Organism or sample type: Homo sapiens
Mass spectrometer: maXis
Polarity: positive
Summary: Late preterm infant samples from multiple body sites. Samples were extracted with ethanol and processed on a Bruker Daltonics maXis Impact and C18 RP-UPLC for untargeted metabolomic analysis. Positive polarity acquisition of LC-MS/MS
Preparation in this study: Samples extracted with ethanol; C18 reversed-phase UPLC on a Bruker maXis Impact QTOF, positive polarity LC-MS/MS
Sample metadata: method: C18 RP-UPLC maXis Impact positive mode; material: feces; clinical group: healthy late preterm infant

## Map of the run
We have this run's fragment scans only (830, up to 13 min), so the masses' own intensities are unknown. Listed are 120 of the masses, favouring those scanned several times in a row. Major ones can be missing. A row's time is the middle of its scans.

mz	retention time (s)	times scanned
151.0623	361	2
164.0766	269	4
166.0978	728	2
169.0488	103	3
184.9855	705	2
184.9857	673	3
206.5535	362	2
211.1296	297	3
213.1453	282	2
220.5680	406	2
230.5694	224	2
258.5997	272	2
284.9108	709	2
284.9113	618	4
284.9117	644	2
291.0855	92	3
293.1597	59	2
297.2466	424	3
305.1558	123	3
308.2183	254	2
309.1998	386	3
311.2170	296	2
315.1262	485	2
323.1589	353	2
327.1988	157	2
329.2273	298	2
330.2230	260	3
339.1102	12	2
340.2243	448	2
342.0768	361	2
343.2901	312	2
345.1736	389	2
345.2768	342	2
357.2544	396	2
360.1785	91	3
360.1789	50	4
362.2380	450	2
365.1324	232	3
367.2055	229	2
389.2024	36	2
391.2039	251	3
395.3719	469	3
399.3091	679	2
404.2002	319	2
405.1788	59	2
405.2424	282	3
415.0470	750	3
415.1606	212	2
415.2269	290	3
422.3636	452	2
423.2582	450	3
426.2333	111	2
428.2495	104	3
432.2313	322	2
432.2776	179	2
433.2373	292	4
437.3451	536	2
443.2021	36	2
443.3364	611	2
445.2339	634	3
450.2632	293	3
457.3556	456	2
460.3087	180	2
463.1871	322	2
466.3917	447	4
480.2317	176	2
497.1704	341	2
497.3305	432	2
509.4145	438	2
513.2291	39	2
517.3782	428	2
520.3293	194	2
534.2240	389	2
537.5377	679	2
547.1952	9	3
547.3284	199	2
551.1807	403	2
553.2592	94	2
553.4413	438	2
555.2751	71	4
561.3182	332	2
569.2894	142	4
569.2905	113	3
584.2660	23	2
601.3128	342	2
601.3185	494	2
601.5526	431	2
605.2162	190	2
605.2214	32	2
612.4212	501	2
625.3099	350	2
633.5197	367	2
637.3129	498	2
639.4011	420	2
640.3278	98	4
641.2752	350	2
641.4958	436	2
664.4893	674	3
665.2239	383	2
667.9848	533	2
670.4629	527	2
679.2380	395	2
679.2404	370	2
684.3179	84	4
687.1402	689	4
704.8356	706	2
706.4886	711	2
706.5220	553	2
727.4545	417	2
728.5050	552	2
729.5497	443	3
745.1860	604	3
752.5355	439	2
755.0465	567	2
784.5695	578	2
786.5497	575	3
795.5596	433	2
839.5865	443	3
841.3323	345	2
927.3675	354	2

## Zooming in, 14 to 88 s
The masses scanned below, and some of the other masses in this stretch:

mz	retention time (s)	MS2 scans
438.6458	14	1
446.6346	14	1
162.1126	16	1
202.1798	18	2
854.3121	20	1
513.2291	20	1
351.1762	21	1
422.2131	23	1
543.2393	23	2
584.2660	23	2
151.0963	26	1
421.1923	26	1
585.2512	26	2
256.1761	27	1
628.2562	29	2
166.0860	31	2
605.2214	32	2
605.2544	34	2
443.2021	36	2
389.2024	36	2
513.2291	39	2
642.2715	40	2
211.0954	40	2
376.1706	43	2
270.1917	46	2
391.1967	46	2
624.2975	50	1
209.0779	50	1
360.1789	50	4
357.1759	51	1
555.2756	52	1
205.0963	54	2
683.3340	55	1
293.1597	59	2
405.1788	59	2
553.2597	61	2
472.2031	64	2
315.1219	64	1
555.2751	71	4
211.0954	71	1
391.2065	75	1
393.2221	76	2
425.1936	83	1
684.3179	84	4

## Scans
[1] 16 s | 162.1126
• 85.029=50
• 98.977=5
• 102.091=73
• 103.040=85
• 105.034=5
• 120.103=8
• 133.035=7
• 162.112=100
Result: Ion formula C7H16NO3+; adduct and structure open. (p = 1.00).
Fragment ions:
- 85.029 C4H5O2+
- 102.091 C5H12NO+ loss of C2H4O2
- 103.040 C4H7O3+ loss of C3H9N
- 120.103 C5H14NO2+ loss of C2H2O
- 162.112 C7H16NO3+ precursor

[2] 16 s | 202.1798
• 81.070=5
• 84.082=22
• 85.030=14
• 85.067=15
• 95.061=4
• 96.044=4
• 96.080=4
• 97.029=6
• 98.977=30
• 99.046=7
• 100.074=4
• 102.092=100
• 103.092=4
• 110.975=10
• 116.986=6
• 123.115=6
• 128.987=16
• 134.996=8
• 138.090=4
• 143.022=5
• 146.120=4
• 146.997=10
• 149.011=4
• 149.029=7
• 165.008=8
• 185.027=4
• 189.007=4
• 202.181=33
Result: Tentatively 4-Hydroxy-1-(2-hydroxyethyl)-2,2,6,6-tetramethylpiperidine, CC1(C)CC(O)CC(C)(C)N1CCO (C11H23NO2, [M+H]+). (p = 0.51).
Chance of each structure for C11H23NO2 [M+H]+:
- 4-Hydroxy-1-(2-hydroxyethyl)-2,2,6,6-tetramethylpiperidine, CC1(C)CC(O)CC(C)(C)N1CCO, p=0.51
- none of these, p=0.49
Fragment ions:
- 81.070 C6H9+
- 84.082 C5H10N+ loss of C6H14O2
- 96.080 C6H10N+
- 100.074 C5H10NO+ loss of C6H14O
- 102.092 C5H12NO+ loss of C6H12O
- 123.115 C9H15+
- 202.181 C11H24NO2+ precursor

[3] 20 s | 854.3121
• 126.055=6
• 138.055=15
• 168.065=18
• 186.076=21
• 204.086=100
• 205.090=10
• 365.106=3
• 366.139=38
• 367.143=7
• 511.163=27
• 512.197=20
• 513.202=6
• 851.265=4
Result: Likely formula C32H55NO25 ([M+H]+, ion C32H56NO25+). (p = 0.99).
Chance of each structure for C32H55NO25 [M+H]+:
- CC(=O)NC1C(OC2C(CO)OC(OC3C(CO)OC(O)C(O)C3O)C(O)C2O)OC(CO)C(OC2OC(CO)C(O)C(O)C2O)C1OC1OC(C)C(O)C(O)C1O, p=0.06
- Glycan LNFP III, CC(=O)NC1C(OC2C(O)C(CO)OC(OC3C(CO)OC(O)C(O)C3O)C2O)OC(CO)C(OC2OC(CO)C(O)C(O)C2O)C1OC1OC(C)C(O)C(O)C1O, p=0.05
- Glycan LNFP I, CC(=O)NC1C(OC2C(O)C(CO)OC(OC3C(CO)OC(O)C(O)C3O)C2O)OC(CO)C(O)C1OC1OC(CO)C(O)C(O)C1OC1OC(C)C(O)C(O)C1O, p=0.05
- Lacto-N-fucopentaose-2, CC(=O)NC1C(OC2C(O)C(CO)OC(OC(C(O)CO)C(O)C(O)C=O)C2O)OC(CO)C(OC2OC(C)C(O)C(O)C2O)C1OC1OC(CO)C(O)C(O)C1O, p=0.04
- CC(=O)NC1C(OC2C(O)C(CO)OC(OC3C(CO)OC(O)C(O)C3O)C2O)OC(CO)C(OC2OC(C)C(O)C(O)C2O)C1OC1OC(CO)C(O)C(O)C1O, p=0.04
- none of these, p=0.76
Fragment ions:
- 126.055 C6H8NO2+
- 138.055 C7H8NO2+
- 168.065 C8H10NO3+
- 186.076 C8H12NO4+
- 204.086 C8H14NO5+
- 366.139 C14H24NO10+
- 511.163 C20H31O15+
- 512.197 C20H34NO14+

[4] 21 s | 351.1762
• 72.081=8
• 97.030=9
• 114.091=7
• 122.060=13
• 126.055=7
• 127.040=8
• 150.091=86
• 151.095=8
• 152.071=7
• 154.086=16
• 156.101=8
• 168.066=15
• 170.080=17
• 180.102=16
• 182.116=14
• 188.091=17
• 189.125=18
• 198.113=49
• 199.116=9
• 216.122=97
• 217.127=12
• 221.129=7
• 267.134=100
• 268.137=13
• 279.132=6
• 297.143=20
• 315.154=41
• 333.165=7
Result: Likely formula C14H26N2O8 ([M+H]+, ion C14H27N2O8+). (p = 0.98).
Fragment ions:
- 72.081 C4H10N+
- 114.091 C6H12NO+
- 122.060 C7H8NO+
- 126.055 C6H8NO2+
- 127.040 C6H7O3+
- 150.091 C9H12NO+
- 152.071 C8H10NO2+
- 154.086 C8H12NO2+ loss of C6H15NO6
- 156.101 C8H14NO2+ loss of C6H13NO6
- 168.066 C8H10NO3+
- 170.080 C8H12NO3+ loss of C6H15NO5
- 180.102 C10H14NO2+
- 182.116 C10H16NO2+ loss of C4H11NO6
- 188.091 C8H14NO4+ loss of C6H13NO4
- 189.125 C13H17O+
- 198.113 C10H16NO3+ loss of C4H11NO5
- 216.122 C10H18NO4+ loss of C4H9NO4
- 221.129 C12H17N2O2+
- 267.134 C13H19N2O4+
- 279.132 C14H19N2O4+
- 297.143 C14H21N2O5+ loss of 3 H2O
- 315.154 C14H23N2O6+ loss of 2 H2O
- 333.165 C14H25N2O7+ loss of H2O

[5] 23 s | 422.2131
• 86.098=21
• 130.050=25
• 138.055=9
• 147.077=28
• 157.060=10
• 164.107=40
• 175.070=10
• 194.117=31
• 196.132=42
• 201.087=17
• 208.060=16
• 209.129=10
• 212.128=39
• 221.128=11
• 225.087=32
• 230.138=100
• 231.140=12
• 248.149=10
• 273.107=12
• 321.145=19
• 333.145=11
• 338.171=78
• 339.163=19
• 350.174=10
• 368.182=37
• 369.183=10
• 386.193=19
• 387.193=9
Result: Likely formula C17H31N3O9 ([M+H]+, ion C17H32N3O9+). (p = 0.84).
Fragment ions:
- 86.098 C5H12N+
- 130.050 C5H8NO3+
- 138.055 C7H8NO2+
- 147.077 C5H11N2O3+
- 157.060 C6H9N2O3+
- 164.107 C10H14NO+
- 175.070 C6H11N2O4+
- 194.117 C11H16NO2+
- 196.132 C11H18NO2+
- 201.087 C8H13N2O4+
- 208.060 C10H10NO4+
- 209.129 C11H17N2O2+
- 212.128 C11H18NO3+
- 221.128 C12H17N2O2+
- 230.138 C11H20NO4+ loss of C6H12N2O5
- 248.149 C11H22NO5+ loss of C6H10N2O4
- 273.107 C11H17N2O6+ loss of C6H15NO3
- 321.145 C16H21N2O5+
- 333.145 C17H21N2O5+
- 338.171 C16H24N3O5+
- 339.163 C14H27O9+ loss of C3H5N3
- 368.182 C17H26N3O6+ loss of 3 H2O
- 386.193 C17H28N3O7+ loss of 2 H2O

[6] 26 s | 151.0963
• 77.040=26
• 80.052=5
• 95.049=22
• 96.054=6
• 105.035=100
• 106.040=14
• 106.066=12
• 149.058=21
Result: Ion formula C6H15O4+; adduct and structure open. Some main peaks are unassigned, so the spectrum may be mixed.

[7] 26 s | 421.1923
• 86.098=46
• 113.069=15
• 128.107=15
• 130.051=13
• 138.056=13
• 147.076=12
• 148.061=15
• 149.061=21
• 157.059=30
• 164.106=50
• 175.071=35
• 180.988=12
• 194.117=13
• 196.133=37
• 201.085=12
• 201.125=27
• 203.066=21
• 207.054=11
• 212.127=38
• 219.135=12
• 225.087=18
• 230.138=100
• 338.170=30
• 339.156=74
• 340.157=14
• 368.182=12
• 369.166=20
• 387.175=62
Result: Likely formula C16H28N4O9 ([M+H]+, ion C16H29N4O9+). (p = 0.76).
Fragment ions:
- 86.098 C5H12N+
- 113.069 C5H9N2O+
- 128.107 C7H14NO+
- 138.056 C7H8NO2+
- 147.076 C5H11N2O3+
- 148.061 C5H10NO4+
- 149.061 C9H9O2+
- 157.059 C6H9N2O3+
- 164.106 C10H14NO+
- 175.071 C6H11N2O4+
- 194.117 C11H16NO2+
- 196.133 C11H18NO2+
- 201.085 C8H13N2O4+
- 203.066 C7H11N2O5+
- 207.054 C13H7N2O+
- 212.127 C11H18NO3+
- 225.087 C10H13N2O4+ loss of C6H16N2O5
- 230.138 C11H20NO4+ loss of C5H9N3O5

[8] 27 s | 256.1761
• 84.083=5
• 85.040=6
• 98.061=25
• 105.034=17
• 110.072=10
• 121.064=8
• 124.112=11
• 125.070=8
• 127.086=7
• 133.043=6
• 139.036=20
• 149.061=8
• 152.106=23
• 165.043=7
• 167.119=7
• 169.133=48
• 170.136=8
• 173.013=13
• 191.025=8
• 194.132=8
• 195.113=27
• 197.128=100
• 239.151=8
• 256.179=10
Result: Likely formula C11H21N5O2 ([M+H]+, ion C11H22N5O2+). (p = 0.94).
Chance of each structure for C11H21N5O2 [M+H]+:
- CC(C)C1NC(=O)C(CCCNC(=N)N)NC1=O (in silico), p=0.17
- none of these, p=0.83
Fragment ions:
- 85.040 C3H5N2O+ loss of C8H17N3O
- 98.061 C5H8NO+ loss of C6H14N4O
- 105.034 C7H5O+
- 121.064 C8H9O+ loss of C3H13N5O
- 124.112 C8H14N+ loss of C3H8N4O2
- 125.070 C6H9N2O+ loss of C5H13N3O
- 127.086 C6H11N2O+ loss of C5H11N3O
- 152.106 C9H14NO+ loss of C2H8N4O
- 167.119 C9H15N2O+ loss of C2H7N3O
- 169.133 C9H17N2O+ loss of C2H5N3O
- 195.113 C10H15N2O2+ loss of CH7N3
- 197.128 C10H17N2O2+ loss of CH5N3
- 239.151 C11H19N4O2+ loss of NH3

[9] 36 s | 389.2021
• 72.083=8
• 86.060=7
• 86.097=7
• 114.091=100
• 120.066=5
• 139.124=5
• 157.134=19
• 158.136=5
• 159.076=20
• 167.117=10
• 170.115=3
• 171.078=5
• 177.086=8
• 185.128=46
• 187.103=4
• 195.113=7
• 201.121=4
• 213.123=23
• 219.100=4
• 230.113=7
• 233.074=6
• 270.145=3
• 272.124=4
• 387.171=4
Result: Likely formula C16H28N4O7 ([M+H]+, ion C16H29N4O7+). (p = 0.85).
Fragment ions:
- 86.060 C4H8NO+
- 86.097 C5H12N+
- 114.091 C6H12NO+
- 120.066 C4H10NO3+
- 139.124 C8H15N2+
- 157.134 C8H17N2O+
- 159.076 C6H11N2O3+
- 167.117 C9H15N2O+
- 177.086 C6H13N2O4+
- 185.128 C9H17N2O2+
- 195.113 C10H15N2O2+ loss of C6H14N2O5
- 213.123 C10H17N2O3+ loss of C6H12N2O4
- 230.113 C9H16N3O4+ loss of C7H13NO3
- 233.074 C8H13N2O6+ loss of C8H16N2O
- 272.124 C11H18N3O5+ loss of C5H11NO2

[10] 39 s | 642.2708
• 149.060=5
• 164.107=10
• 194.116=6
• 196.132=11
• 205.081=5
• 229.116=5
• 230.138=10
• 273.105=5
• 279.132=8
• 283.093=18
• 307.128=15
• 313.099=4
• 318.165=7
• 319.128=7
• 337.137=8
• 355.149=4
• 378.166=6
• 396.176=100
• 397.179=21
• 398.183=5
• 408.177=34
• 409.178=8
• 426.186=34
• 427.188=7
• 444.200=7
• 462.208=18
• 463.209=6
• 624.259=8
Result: Neutral losses: C6H12O6 to 462.208. Tentative formulas, best first: C37H40NO9+ 0.46.

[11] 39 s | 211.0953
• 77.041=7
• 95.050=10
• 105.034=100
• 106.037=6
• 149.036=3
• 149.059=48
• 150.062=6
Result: [M+H]+ of C11H14O4, probably 2-(2-Hydroxyethoxy)ethyl benzoate, O=C(OCCOCCO)c1ccccc1. (p = 0.75). Class: Benzene and substituted derivatives.
Chance of each structure for C11H14O4 [M+H]+:
- 2-(2-Hydroxyethoxy)ethyl benzoate, O=C(OCCOCCO)c1ccccc1, p=0.75
- none of these, p=0.25
Fragment ions:
- 95.050 C6H7O+ loss of C5H8O3
- 105.034 C7H5O+ benzoyl
- 149.059 C9H9O2+ (*CCOC(=O)c1ccccc1)

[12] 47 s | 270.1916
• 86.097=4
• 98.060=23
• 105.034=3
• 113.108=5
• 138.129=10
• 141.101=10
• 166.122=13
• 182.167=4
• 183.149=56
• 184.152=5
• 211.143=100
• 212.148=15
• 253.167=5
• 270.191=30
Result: Likely formula C12H23N5O2 ([M+H]+, ion C12H24N5O2+). (p = 0.97).
Chance of each structure for C12H23N5O2 [M+H]+:
- cyclo(L-Leu-Arg), CC(C)CC1NC(=O)C(CCCNC(=N)N)NC1=O, p=0.44
- CCC(C)C1NC(=O)C(CCCNC(=N)N)NC1=O (in silico), p=0.07
- none of these, p=0.49
Fragment ions:
- 98.060 C5H8NO+ loss of C7H16N4O
- 113.108 C6H13N2+ loss of C6H11N3O2
- 138.129 C9H16N+ loss of C3H8N4O2
- 141.101 C7H13N2O+ loss of C5H11N3O
- 166.122 C10H16NO+ loss of C2H8N4O
- 183.149 C10H19N2O+ loss of C2H5N3O
- 211.143 C11H19N2O2+ loss of CH5N3
- 253.167 C12H21N4O2+ loss of NH3
- 270.191 C12H24N5O2+ precursor

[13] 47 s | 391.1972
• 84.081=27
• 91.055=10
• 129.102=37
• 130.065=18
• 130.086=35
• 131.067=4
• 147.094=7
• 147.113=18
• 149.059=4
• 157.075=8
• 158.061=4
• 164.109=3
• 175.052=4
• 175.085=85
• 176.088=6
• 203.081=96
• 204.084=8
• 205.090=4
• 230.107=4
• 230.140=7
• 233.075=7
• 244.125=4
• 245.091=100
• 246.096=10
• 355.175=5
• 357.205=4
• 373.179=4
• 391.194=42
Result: Likely formula C19H26N4O5 ([M+H]+, ion C19H27N4O5+). (p = 0.97).
Chance of each structure for C19H26N4O5 [M+H]+:
- NCCCCC(NC(=O)CC1NC(=O)C(Cc2ccccc2)NC1=O)C(=O)O (in silico), p=0.19
- none of these, p=0.81
Fragment ions:
- 84.081 C5H10N+
- 91.055 C7H7+
- 129.102 C6H13N2O+
- 130.065 C9H8N+
- 130.086 C6H12NO2+
- 147.113 C6H15N2O2+
- 149.059 C9H9O2+
- 157.075 C10H9N2+
- 158.061 C10H8NO+
- 175.085 C10H11N2O+
- 203.081 C11H11N2O2+ loss of C8H16N2O3
- 245.091 C13H13N2O3+ loss of C6H14N2O2
- 355.175 C19H23N4O3+ loss of 2 H2O
- 391.194 C19H27N4O5+ precursor

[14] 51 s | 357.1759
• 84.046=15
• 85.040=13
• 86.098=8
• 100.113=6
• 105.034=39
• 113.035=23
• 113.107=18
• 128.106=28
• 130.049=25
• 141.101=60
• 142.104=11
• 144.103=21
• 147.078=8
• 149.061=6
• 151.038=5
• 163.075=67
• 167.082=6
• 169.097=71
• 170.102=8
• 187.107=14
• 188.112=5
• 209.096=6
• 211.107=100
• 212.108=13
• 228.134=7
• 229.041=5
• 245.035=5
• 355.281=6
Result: Likely formula C15H24N4O6 ([M+H]+, ion C15H25N4O6+). (p = 0.92).
Chance of each structure for C15H24N4O6 [M+H]+:
- CC(C)CC1NC(=O)C(CC(=O)NC(CCC(N)=O)C(=O)O)NC1=O (in silico), p=0.15
- none of these, p=0.85
Fragment ions:
- 84.046 C4H6NO+
- 85.040 C3H5N2O+
- 100.113 C6H14N+
- 105.034 C7H5O+
- 113.035 C4H5N2O2+
- 113.107 C6H13N2+
- 128.106 C7H14NO+
- 130.049 C5H8NO3+
- 141.101 C7H13N2O+
- 149.061 C9H9O2+
- 151.038 C8H7O3+
- 163.075 C10H11O2+ loss of C5H14N4O4
- 167.082 C8H11N2O2+ loss of C7H14N2O4
- 169.097 C8H13N2O2+ loss of C7H12N2O4
- 187.107 C8H15N2O3+ loss of C7H10N2O3
- 211.107 C10H15N2O3+ loss of C5H10N2O3
- 212.108 C14H14NO+
- 228.134 C10H18N3O3+ loss of C5H7NO3

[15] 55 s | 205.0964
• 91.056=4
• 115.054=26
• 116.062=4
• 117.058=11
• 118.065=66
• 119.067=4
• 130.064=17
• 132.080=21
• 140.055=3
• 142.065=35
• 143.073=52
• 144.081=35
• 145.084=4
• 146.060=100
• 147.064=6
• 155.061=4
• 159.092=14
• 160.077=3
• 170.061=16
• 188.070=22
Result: Putatively Tryptophan (C11H12N2O2, [M+H]+): C(N)(Cc1c[nH]c2ccccc12)C(=O)O.
Fragment ions:
- 91.056 C7H7+ loss of C4H6N2O2
- 115.054 C9H7+ loss of C2H6N2O2
- 118.065 C8H8N+ (*c1c[nH]c2ccccc12)
- 130.064 C9H8N+ indolylmethyl (quinolinium)
- 132.080 C9H10N+ (*Cc1c[nH]c2ccccc12)
- 142.065 C10H8N+ loss of CH5NO2
- 144.081 C10H10N+ loss of CH3NO2
- 146.060 C9H8NO+ loss of C2H5NO
- 159.092 C10H11N2+ tryptophan immonium
- 170.061 C11H8NO+ loss of H2O + NH3
- 188.070 C11H10NO2+ loss of NH3

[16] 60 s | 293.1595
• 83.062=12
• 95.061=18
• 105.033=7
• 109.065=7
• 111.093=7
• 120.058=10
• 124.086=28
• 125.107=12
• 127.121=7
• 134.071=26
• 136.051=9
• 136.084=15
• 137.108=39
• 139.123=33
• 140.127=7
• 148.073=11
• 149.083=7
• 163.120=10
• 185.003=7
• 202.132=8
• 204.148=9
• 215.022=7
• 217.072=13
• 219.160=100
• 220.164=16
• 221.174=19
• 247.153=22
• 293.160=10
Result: Ion formula C14H21N4O3+; adduct and structure open. (p = 0.99).
Chance of each structure for C14H20N4O3 [M+H]+:
- CC(C)CC1NC=CN(C(Cc2cnc[nH]2)C(=O)O)C1=O (in silico), p=0.10
- none of these, p=0.90
Fragment ions:
- 83.062 C4H7N2+
- 95.061 C5H7N2+ loss of C9H14N2O3
- 105.033 C7H5O+ loss of C7H16N4O2
- 109.065 C7H9O+ loss of C7H12N4O2
- 124.086 C6H10N3+ loss of C8H11NO3
- 125.107 C7H13N2+ loss of C7H8N2O3
- 127.121 C7H15N2+ loss of C7H6N2O3
- 134.071 C7H8N3+ loss of C7H13NO3
- 137.108 C8H13N2+ loss of C6H8N2O3
- 139.123 C8H15N2+ loss of C6H6N2O3
- 202.132 C12H16N3+ loss of C2H5NO3
- 204.148 C12H18N3+ loss of C2H3NO3
- 219.160 C12H19N4+ loss of C2H2O3
- 221.174 C12H21N4+ loss of C2O3
- 247.153 C13H19N4O+ loss of CH2O2
- 293.160 C14H21N4O3+ precursor

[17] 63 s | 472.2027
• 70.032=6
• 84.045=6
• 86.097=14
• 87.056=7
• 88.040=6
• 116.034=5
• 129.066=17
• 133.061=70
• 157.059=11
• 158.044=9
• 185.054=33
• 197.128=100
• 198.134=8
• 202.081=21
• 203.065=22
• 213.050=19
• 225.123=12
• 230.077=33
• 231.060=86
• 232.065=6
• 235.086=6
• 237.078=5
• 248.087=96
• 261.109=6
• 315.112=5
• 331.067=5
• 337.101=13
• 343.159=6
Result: Likely formula C19H29N5O9 ([M+H]+, ion C19H30N5O9+). (p = 0.95).
Fragment ions:
- 84.045 C4H6NO+
- 86.097 C5H12N+
- 87.056 C3H7N2O+
- 88.040 C3H6NO2+
- 116.034 C4H6NO3+
- 129.066 C5H9N2O2+
- 133.061 C4H9N2O3+
- 157.059 C6H9N2O3+
- 185.054 C7H9N2O4+
- 197.128 C10H17N2O2+
- 202.081 C7H12N3O4+
- 203.065 C7H11N2O5+
- 213.050 C8H9N2O5+
- 225.123 C11H17N2O3+
- 230.077 C8H12N3O5+
- 231.060 C8H11N2O6+
- 235.086 C15H11N2O+
- 237.078 C13H9N4O+
- 248.087 C8H14N3O6+
- 315.112 C8H19N4O9+ loss of C11H11N
- 343.159 C14H23N4O6+ loss of C5H7NO3

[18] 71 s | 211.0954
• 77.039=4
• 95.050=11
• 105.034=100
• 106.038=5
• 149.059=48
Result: [M+H]+ of C11H14O4, probably 2-(2-Hydroxyethoxy)ethyl benzoate, O=C(OCCOCCO)c1ccccc1. (p = 0.75). Class: Benzene and substituted derivatives.
Chance of each structure for C11H14O4 [M+H]+:
- 2-(2-Hydroxyethoxy)ethyl benzoate, O=C(OCCOCCO)c1ccccc1, p=0.75
- none of these, p=0.25
Fragment ions:
- 77.039 C6H5+ phenyl
- 95.050 C6H7O+ loss of C5H8O3
- 105.034 C7H5O+ benzoyl
- 149.059 C9H9O2+ (*CCOC(=O)c1ccccc1)

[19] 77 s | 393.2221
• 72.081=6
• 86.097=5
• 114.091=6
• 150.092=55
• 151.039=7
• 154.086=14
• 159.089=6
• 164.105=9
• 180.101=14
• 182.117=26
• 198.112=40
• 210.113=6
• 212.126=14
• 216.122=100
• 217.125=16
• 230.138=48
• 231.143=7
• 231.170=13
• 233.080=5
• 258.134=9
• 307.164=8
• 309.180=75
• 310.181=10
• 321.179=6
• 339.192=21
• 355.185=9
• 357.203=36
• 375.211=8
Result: Likely formula C17H32N2O8 ([M+H]+, ion C17H33N2O8+). (p = 0.98).
Fragment ions:
- 72.081 C4H10N+
- 86.097 C5H12N+
- 114.091 C6H12NO+
- 150.092 C9H12NO+
- 151.039 C8H7O3+
- 154.086 C8H12NO2+
- 164.105 C10H14NO+
- 180.101 C10H14NO2+
- 182.117 C10H16NO2+
- 198.112 C10H16NO3+ loss of C7H17NO5
- 210.113 C11H16NO3+
- 212.126 C11H18NO3+ loss of C6H15NO5
- 216.122 C10H18NO4+ loss of C7H15NO4
- 230.138 C11H20NO4+ loss of C6H13NO4
- 231.170 C11H23N2O3+ loss of C6H10O5
- 258.134 C12H20NO5+ loss of C5H13NO3
- 307.164 C16H23N2O4+
- 309.180 C16H25N2O4+
- 321.179 C17H25N2O4+
- 339.192 C17H27N2O5+ loss of 3 H2O
- 357.203 C17H29N2O6+ loss of 2 H2O
- 375.211 C17H31N2O7+ loss of H2O

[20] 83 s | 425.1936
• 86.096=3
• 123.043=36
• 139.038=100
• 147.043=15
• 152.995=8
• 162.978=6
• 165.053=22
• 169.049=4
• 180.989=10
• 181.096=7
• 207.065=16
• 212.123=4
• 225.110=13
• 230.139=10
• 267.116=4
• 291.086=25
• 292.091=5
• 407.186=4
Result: Likely formula C17H32N2O8S ([M+H]+, ion C17H33N2O8S+). This scan alone may not settle the call. (p = 0.77).
Fragment ions:
- 123.043 C7H7O2+
- 139.038 C7H7O3+
- 147.043 C9H7O2+
- 152.995 C2H5N2O4S+
- 165.053 C9H9O3+
- 181.096 C9H13N2O2+
- 207.065 C11H11O4+
- 225.110 C12H17O4+
- 230.139 C11H20NO4+ loss of C6H13NO4S
- 267.116 C9H19N2O7+ loss of C8H14OS
- 407.186 C17H31N2O7S+ loss of H2O

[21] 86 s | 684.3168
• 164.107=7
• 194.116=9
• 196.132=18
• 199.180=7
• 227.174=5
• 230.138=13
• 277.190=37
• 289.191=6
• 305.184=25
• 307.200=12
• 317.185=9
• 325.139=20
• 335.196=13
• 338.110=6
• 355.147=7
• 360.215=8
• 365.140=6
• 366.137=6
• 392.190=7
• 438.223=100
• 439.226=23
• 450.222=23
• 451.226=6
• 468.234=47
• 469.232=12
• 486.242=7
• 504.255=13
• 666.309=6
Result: Neutral losses: C6H12O6 to 504.255. Tentative formulas, best first: C33H51NO12P+ 0.46; C40H46NO9+ 0.29; C33H50NO14+ 0.14.

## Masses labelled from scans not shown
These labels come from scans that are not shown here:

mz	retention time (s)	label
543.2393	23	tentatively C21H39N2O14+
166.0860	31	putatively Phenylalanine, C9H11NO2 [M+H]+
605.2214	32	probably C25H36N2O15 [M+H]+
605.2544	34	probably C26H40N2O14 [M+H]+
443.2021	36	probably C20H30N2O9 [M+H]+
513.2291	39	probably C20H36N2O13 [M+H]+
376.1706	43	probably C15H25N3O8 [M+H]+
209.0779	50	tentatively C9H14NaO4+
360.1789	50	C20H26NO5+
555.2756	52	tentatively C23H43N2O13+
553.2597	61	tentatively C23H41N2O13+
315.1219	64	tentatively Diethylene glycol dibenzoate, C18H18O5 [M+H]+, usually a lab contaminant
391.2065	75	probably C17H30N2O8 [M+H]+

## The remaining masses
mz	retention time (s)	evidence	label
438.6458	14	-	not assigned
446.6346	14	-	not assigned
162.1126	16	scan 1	C7H16NO3+
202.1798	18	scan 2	tentatively 4-Hydroxy-1-(2-hydroxyethyl)-2,2,6,6-tetramethylpiperidine, C11H23NO2 [M+H]+, usually a lab contaminant
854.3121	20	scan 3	probably C32H55NO25 [M+H]+
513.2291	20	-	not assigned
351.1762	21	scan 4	probably C14H26N2O8 [M+H]+
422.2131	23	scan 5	probably C17H31N3O9 [M+H]+
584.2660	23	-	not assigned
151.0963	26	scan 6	probably C6H15O4+ (the spectrum may be mixed)
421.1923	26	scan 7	probably C16H28N4O9 [M+H]+
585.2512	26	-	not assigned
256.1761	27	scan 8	probably C11H21N5O2 [M+H]+
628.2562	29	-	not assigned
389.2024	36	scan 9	probably C16H28N4O7 [M+H]+
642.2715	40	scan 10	not assigned
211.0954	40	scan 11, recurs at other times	likely 2-(2-Hydroxyethoxy)ethyl benzoate, C11H14O4 [M+H]+, usually a lab contaminant (perhaps background, or a peak's tail)
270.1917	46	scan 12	probably C12H23N5O2 [M+H]+
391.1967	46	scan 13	probably C19H26N4O5 [M+H]+
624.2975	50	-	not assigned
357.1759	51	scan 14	probably C15H24N4O6 [M+H]+
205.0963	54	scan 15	putatively Tryptophan, C11H12N2O2 [M+H]+
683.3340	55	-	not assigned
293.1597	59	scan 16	C14H21N4O3+
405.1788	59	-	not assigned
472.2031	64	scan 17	probably C19H29N5O9 [M+H]+
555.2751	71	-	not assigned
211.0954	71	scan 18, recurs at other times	likely 2-(2-Hydroxyethoxy)ethyl benzoate, C11H14O4 [M+H]+, usually a lab contaminant (perhaps background, or a peak's tail)
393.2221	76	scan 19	probably C17H32N2O8 [M+H]+
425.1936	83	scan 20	probably C17H32N2O8S [M+H]+
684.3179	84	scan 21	not assigned